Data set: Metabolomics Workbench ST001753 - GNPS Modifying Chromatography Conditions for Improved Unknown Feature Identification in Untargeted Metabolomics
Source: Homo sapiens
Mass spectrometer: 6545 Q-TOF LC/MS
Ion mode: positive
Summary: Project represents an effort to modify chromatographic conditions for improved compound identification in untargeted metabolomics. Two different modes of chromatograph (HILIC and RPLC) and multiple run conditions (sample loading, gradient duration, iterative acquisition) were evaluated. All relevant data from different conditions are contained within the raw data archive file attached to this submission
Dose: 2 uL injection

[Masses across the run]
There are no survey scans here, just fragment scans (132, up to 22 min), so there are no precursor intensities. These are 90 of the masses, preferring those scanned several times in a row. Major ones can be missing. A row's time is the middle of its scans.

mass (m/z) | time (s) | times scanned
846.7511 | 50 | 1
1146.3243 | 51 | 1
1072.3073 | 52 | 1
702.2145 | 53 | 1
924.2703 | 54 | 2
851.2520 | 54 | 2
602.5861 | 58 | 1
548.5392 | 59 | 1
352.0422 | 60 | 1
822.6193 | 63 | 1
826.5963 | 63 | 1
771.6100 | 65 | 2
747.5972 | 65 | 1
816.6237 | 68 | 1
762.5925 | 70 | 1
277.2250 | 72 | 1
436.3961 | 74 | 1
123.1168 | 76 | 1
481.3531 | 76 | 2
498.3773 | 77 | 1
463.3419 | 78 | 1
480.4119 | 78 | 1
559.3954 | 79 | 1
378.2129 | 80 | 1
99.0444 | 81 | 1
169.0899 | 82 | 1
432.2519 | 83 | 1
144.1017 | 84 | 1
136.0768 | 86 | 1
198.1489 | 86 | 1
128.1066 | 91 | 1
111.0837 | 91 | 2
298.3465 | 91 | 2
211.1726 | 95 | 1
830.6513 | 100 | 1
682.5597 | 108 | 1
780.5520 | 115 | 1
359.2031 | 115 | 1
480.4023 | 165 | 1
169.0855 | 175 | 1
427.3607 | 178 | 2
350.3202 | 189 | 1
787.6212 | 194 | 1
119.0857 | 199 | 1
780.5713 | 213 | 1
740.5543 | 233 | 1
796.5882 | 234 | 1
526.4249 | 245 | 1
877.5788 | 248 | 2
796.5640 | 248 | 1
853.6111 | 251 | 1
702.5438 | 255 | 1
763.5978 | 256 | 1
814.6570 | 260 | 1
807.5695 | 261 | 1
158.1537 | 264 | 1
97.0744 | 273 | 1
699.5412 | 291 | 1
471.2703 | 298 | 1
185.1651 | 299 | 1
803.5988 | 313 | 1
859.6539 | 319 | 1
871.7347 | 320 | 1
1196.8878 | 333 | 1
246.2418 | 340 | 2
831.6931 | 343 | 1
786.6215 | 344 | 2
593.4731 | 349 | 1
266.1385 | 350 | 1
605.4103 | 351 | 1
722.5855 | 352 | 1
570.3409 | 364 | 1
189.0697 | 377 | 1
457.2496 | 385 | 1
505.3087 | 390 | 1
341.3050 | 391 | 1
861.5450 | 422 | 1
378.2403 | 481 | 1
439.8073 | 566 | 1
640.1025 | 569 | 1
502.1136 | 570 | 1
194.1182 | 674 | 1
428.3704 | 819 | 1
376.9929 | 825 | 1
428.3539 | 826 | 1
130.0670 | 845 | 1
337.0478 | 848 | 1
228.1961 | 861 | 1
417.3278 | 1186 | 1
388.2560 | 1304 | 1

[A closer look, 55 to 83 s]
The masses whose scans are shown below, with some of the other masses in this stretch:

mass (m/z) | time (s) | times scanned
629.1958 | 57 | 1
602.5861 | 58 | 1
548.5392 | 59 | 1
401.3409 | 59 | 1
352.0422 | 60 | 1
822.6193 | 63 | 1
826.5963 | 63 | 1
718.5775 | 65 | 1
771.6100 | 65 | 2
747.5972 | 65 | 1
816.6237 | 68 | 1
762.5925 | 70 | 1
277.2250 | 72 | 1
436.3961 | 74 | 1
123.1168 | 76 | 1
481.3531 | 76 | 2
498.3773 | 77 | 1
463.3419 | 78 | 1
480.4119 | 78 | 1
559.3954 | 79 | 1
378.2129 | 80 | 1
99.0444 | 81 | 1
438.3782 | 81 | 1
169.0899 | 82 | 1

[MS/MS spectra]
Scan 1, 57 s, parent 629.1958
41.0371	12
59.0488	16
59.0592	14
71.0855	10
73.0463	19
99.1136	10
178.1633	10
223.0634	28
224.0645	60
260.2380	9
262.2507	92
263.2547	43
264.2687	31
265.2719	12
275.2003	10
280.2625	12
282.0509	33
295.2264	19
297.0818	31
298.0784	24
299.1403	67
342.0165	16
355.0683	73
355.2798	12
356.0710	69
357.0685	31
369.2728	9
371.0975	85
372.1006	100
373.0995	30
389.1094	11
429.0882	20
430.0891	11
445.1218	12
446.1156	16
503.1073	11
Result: Small ions: 71.0855 C5H11+, 59.0592 C2H7N2+, 59.0488 C3H7O+.

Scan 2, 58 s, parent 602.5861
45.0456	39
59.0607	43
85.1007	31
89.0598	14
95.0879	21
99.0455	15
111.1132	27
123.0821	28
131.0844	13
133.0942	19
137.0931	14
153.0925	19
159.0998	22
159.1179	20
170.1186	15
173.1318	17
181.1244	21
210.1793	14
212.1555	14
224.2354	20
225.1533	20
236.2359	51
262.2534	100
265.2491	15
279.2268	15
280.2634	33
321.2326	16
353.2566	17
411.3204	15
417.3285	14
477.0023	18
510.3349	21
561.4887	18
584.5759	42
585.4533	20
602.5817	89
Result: Losses from the precursor: H2O to 584.5759. Small ions: 170.1186 C9H16NO2+, 89.0598 C4H9O2+, 85.1007 C6H13+, 59.0607 C2H7N2+.

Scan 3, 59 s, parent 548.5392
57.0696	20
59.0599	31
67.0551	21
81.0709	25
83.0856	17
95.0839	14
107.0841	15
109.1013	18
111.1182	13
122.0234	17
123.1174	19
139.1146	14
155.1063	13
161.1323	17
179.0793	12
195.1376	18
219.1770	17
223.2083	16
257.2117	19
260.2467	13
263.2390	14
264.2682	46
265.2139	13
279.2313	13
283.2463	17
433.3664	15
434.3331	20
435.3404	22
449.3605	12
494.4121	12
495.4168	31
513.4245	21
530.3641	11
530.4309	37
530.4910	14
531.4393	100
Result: Fragments are those of a ceramide. Mass fits Cer 18:1;O2/18:0, C36H71NO3, as [M+H-H2O]+.
Annotated peaks: 279.2313 = C18H31O2+ | 265.2139 = C17H29O2+ | 264.2682 = C18H34N+ | 195.1376 = C12H19O2+ | 161.1323 = C12H17+ | 155.1063 = C9H15O2+ | 123.1174 = C9H15+ | 109.1013 = C8H13+ | 83.0856 = C6H11+ | 81.0709 = C6H9+ | 67.0551 = C5H7+ | 57.0696 = C4H9+

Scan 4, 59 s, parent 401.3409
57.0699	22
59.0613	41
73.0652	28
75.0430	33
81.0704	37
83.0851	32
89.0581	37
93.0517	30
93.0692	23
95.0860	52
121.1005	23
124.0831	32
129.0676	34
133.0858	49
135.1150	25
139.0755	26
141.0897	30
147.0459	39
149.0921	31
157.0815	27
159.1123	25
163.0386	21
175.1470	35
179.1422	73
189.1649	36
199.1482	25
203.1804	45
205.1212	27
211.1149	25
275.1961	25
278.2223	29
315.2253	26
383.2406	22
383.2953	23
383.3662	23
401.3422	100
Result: Best ion formula, uncertain: C27H45O2+.

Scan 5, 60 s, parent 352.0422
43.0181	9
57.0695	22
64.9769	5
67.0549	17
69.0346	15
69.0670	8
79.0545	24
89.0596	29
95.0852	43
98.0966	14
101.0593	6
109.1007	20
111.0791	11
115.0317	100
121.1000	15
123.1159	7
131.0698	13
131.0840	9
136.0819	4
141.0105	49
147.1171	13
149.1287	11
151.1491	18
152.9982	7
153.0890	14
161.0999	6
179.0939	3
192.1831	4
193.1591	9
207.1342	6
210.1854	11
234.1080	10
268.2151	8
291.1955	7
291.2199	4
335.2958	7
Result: Best structure, with high confidence: Meloxicam, Cc1cnc(NC(=O)C2=C(O)c3ccccc3S(=O)(=O)N2C)s1 (C14H13N3O4S2, [M+H]+).
Annotated peaks: 141.0105 = C5H5N2OS+ | 115.0317 = C4H7N2S+ | 101.0593 = C5H9O2+ | 79.0545 = C6H7+ | 69.0346 = C4H5O+ | 67.0549 = C5H7+ | 57.0695 = C4H9+ | 43.0181 = C2H3O+
Candidates for C14H13N3O4S2 [M+H]+, with the chance of each: Meloxicam, Cc1cnc(NC(=O)C2=C(O)c3ccccc3S(=O)(=O)N2C)s1 (100%) | other (0%)

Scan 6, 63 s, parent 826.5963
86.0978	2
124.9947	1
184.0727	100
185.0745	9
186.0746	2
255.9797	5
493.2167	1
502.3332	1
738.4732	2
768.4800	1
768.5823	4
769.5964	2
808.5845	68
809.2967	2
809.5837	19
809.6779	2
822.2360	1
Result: C46H85NO9P+; most likely C46H84NO9P as [M+H]+. No structure assigned.
Annotated peaks: 808.5845 = C46H83NO8P+ | 184.0727 = C5H15NO4P+

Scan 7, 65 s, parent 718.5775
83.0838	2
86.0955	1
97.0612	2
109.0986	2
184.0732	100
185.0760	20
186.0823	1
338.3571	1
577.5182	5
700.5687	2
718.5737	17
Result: [M+H]+ of PC O-32:1, C40H80NO7P (rule-based lipid annotation). Sum composition; the individual chains are not resolved.
Annotated peaks: 718.5737 = C40H81NO7P+ (precursor) | 577.5182 = C37H69O4+ | 184.0732 = C5H15NO4P+

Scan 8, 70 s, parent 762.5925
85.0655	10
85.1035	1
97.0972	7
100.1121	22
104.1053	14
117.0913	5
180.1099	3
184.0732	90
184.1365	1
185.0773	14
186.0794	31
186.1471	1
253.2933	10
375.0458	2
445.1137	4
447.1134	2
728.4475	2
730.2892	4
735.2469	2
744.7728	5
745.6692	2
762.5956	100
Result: Tentatively the lipid PC 34:1 (C42H82NO8P, [M+H]+). The selected precursor is its M+2 isotope peak.

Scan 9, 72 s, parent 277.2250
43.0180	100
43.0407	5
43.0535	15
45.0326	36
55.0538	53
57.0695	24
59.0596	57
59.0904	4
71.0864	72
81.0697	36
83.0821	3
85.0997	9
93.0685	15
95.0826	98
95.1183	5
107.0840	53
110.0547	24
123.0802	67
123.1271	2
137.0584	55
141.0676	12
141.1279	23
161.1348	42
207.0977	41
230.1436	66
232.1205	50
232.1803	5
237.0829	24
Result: Small ions: 141.1279 C9H17O+, 81.0697 C6H9+, 71.0864 C5H11+, 59.0596 C2H7N2+, 57.0695 C4H9+, 55.0538 C4H7+, 45.0326 C2H5O+, 43.0535 C3H7+, 43.0180 C2H3O+.

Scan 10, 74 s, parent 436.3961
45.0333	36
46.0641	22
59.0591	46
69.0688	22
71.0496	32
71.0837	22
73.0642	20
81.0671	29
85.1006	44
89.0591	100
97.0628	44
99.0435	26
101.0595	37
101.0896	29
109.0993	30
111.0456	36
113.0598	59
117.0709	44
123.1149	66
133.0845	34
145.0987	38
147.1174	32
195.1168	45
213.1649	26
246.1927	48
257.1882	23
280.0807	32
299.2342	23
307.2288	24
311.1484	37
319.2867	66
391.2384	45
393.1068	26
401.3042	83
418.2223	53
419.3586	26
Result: Small ions: 147.1174 C11H15+, 117.0709 C9H9+, 89.0591 C4H9O2+, 85.1006 C6H13+, 71.0496 C4H7O+, 69.0688 C5H9+, 46.0641 C2H8N+, 45.0333 C2H5O+. Commonly read as 89.0591 (polyethylene glycol unit), though other structures fit.

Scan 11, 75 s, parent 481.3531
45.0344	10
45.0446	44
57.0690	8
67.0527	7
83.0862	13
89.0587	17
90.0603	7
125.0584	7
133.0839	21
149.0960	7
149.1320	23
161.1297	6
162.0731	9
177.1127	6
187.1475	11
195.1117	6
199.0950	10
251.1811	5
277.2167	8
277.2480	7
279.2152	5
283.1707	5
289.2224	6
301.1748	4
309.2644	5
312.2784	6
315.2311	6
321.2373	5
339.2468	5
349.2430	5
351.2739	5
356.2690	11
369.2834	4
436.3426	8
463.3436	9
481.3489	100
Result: Losses from the precursor: H2O to 463.3436. Small ions: 149.1320 C11H17+, 89.0587 C4H9O2+, 83.0862 C6H11+, 57.0690 C4H9+, 45.0344 C2H5O+. Commonly read as 89.0587 (polyethylene glycol unit), though other structures fit.

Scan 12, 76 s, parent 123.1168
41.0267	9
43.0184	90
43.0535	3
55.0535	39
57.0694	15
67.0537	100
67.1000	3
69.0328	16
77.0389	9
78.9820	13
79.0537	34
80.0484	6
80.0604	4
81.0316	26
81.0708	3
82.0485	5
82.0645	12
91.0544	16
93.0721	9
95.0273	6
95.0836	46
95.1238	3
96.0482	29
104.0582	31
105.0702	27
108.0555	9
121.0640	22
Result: Ion formula C9H15+; adduct and structure open.

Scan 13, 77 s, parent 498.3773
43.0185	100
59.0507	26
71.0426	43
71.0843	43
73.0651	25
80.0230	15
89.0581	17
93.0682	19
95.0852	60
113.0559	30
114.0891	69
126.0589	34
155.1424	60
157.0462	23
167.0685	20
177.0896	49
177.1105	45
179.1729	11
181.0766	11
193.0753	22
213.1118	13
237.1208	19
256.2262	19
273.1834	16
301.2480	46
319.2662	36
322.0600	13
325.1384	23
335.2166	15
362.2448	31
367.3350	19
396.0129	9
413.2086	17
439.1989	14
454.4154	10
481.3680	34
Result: [M+NH4]+ of C28H48O6; a weak lead is Brassinolide, CC(C)C(C)C(O)C(O)C(C)C1CCC2C3COC(=O)C4CC(O)C(O)CC4(C)C3CCC12C or something close to it.

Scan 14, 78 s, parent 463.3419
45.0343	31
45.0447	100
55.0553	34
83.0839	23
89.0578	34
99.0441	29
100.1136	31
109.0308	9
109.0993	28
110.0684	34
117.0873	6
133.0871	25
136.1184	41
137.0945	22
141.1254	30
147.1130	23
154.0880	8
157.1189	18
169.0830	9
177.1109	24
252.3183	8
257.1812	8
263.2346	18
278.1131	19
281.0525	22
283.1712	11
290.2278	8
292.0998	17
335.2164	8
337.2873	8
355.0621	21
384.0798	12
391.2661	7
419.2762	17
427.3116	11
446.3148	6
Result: Small ions: 55.0553 C4H7+, 45.0343 C2H5O+.

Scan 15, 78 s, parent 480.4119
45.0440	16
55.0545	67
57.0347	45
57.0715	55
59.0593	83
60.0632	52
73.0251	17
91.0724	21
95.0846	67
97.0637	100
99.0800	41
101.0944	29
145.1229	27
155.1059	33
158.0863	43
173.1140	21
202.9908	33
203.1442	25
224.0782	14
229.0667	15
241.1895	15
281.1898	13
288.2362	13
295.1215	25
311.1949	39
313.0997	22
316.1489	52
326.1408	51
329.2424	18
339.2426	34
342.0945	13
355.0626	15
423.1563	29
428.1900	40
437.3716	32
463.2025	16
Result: Small ions: 145.1229 C8H17O2+, 59.0593 C2H7N2+, 55.0545 C4H7+.

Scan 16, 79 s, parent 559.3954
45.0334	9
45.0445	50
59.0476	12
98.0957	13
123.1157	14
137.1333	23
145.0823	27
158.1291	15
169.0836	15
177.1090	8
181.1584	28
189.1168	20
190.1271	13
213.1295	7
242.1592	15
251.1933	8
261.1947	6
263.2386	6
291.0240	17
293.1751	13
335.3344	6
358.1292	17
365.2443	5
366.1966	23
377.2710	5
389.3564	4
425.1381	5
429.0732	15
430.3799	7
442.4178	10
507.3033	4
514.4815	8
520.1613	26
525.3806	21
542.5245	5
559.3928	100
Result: Small ions: 137.1333 C10H17+, 98.0957 C6H12N+, 45.0334 C2H5O+.

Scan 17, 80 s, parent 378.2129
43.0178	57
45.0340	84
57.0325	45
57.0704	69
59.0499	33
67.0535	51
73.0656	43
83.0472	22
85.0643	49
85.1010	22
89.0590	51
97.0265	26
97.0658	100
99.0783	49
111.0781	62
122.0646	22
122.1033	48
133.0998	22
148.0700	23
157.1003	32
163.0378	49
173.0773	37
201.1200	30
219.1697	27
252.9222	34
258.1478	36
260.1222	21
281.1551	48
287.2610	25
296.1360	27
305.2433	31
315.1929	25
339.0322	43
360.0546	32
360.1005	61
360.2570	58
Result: Best ion formula, uncertain: C17H32NO8+. This spectrum alone may not be enough to confirm it.

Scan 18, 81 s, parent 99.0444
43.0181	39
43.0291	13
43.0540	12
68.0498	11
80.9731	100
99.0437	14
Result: Best ion formula, uncertain: C5H7O2+. Much of the strong signal is not assigned to this ion.

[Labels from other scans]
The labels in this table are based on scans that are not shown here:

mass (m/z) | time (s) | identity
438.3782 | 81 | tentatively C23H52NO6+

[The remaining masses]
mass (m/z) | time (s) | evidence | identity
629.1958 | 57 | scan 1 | not assigned
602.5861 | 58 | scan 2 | not assigned
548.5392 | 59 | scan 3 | Cer 18:1;O2/18:0, C36H71NO3 [M+H-H2O]+
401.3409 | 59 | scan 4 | tentatively C27H45O2+
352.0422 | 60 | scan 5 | Meloxicam, C14H13N3O4S2 [M+H]+
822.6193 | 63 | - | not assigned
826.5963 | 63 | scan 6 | probably C46H84NO9P [M+H]+
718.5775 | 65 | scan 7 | PC O-32:1, C40H80NO7P [M+H]+
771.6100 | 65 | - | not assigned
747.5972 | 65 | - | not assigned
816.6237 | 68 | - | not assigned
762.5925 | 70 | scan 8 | perhaps an isotope peak of C42H83NO8P+
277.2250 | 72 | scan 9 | not assigned
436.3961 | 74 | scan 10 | not assigned
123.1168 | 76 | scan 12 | probably C9H15+
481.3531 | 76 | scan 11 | not assigned
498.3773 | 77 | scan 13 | tentatively Brassinolide or an isomer, C28H48O6 [M+NH4]+
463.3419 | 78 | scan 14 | not assigned
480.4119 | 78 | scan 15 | not assigned
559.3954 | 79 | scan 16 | not assigned
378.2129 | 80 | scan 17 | tentatively C17H32NO8+
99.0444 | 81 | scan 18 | tentatively C5H7O2+ (the spectrum may be mixed)
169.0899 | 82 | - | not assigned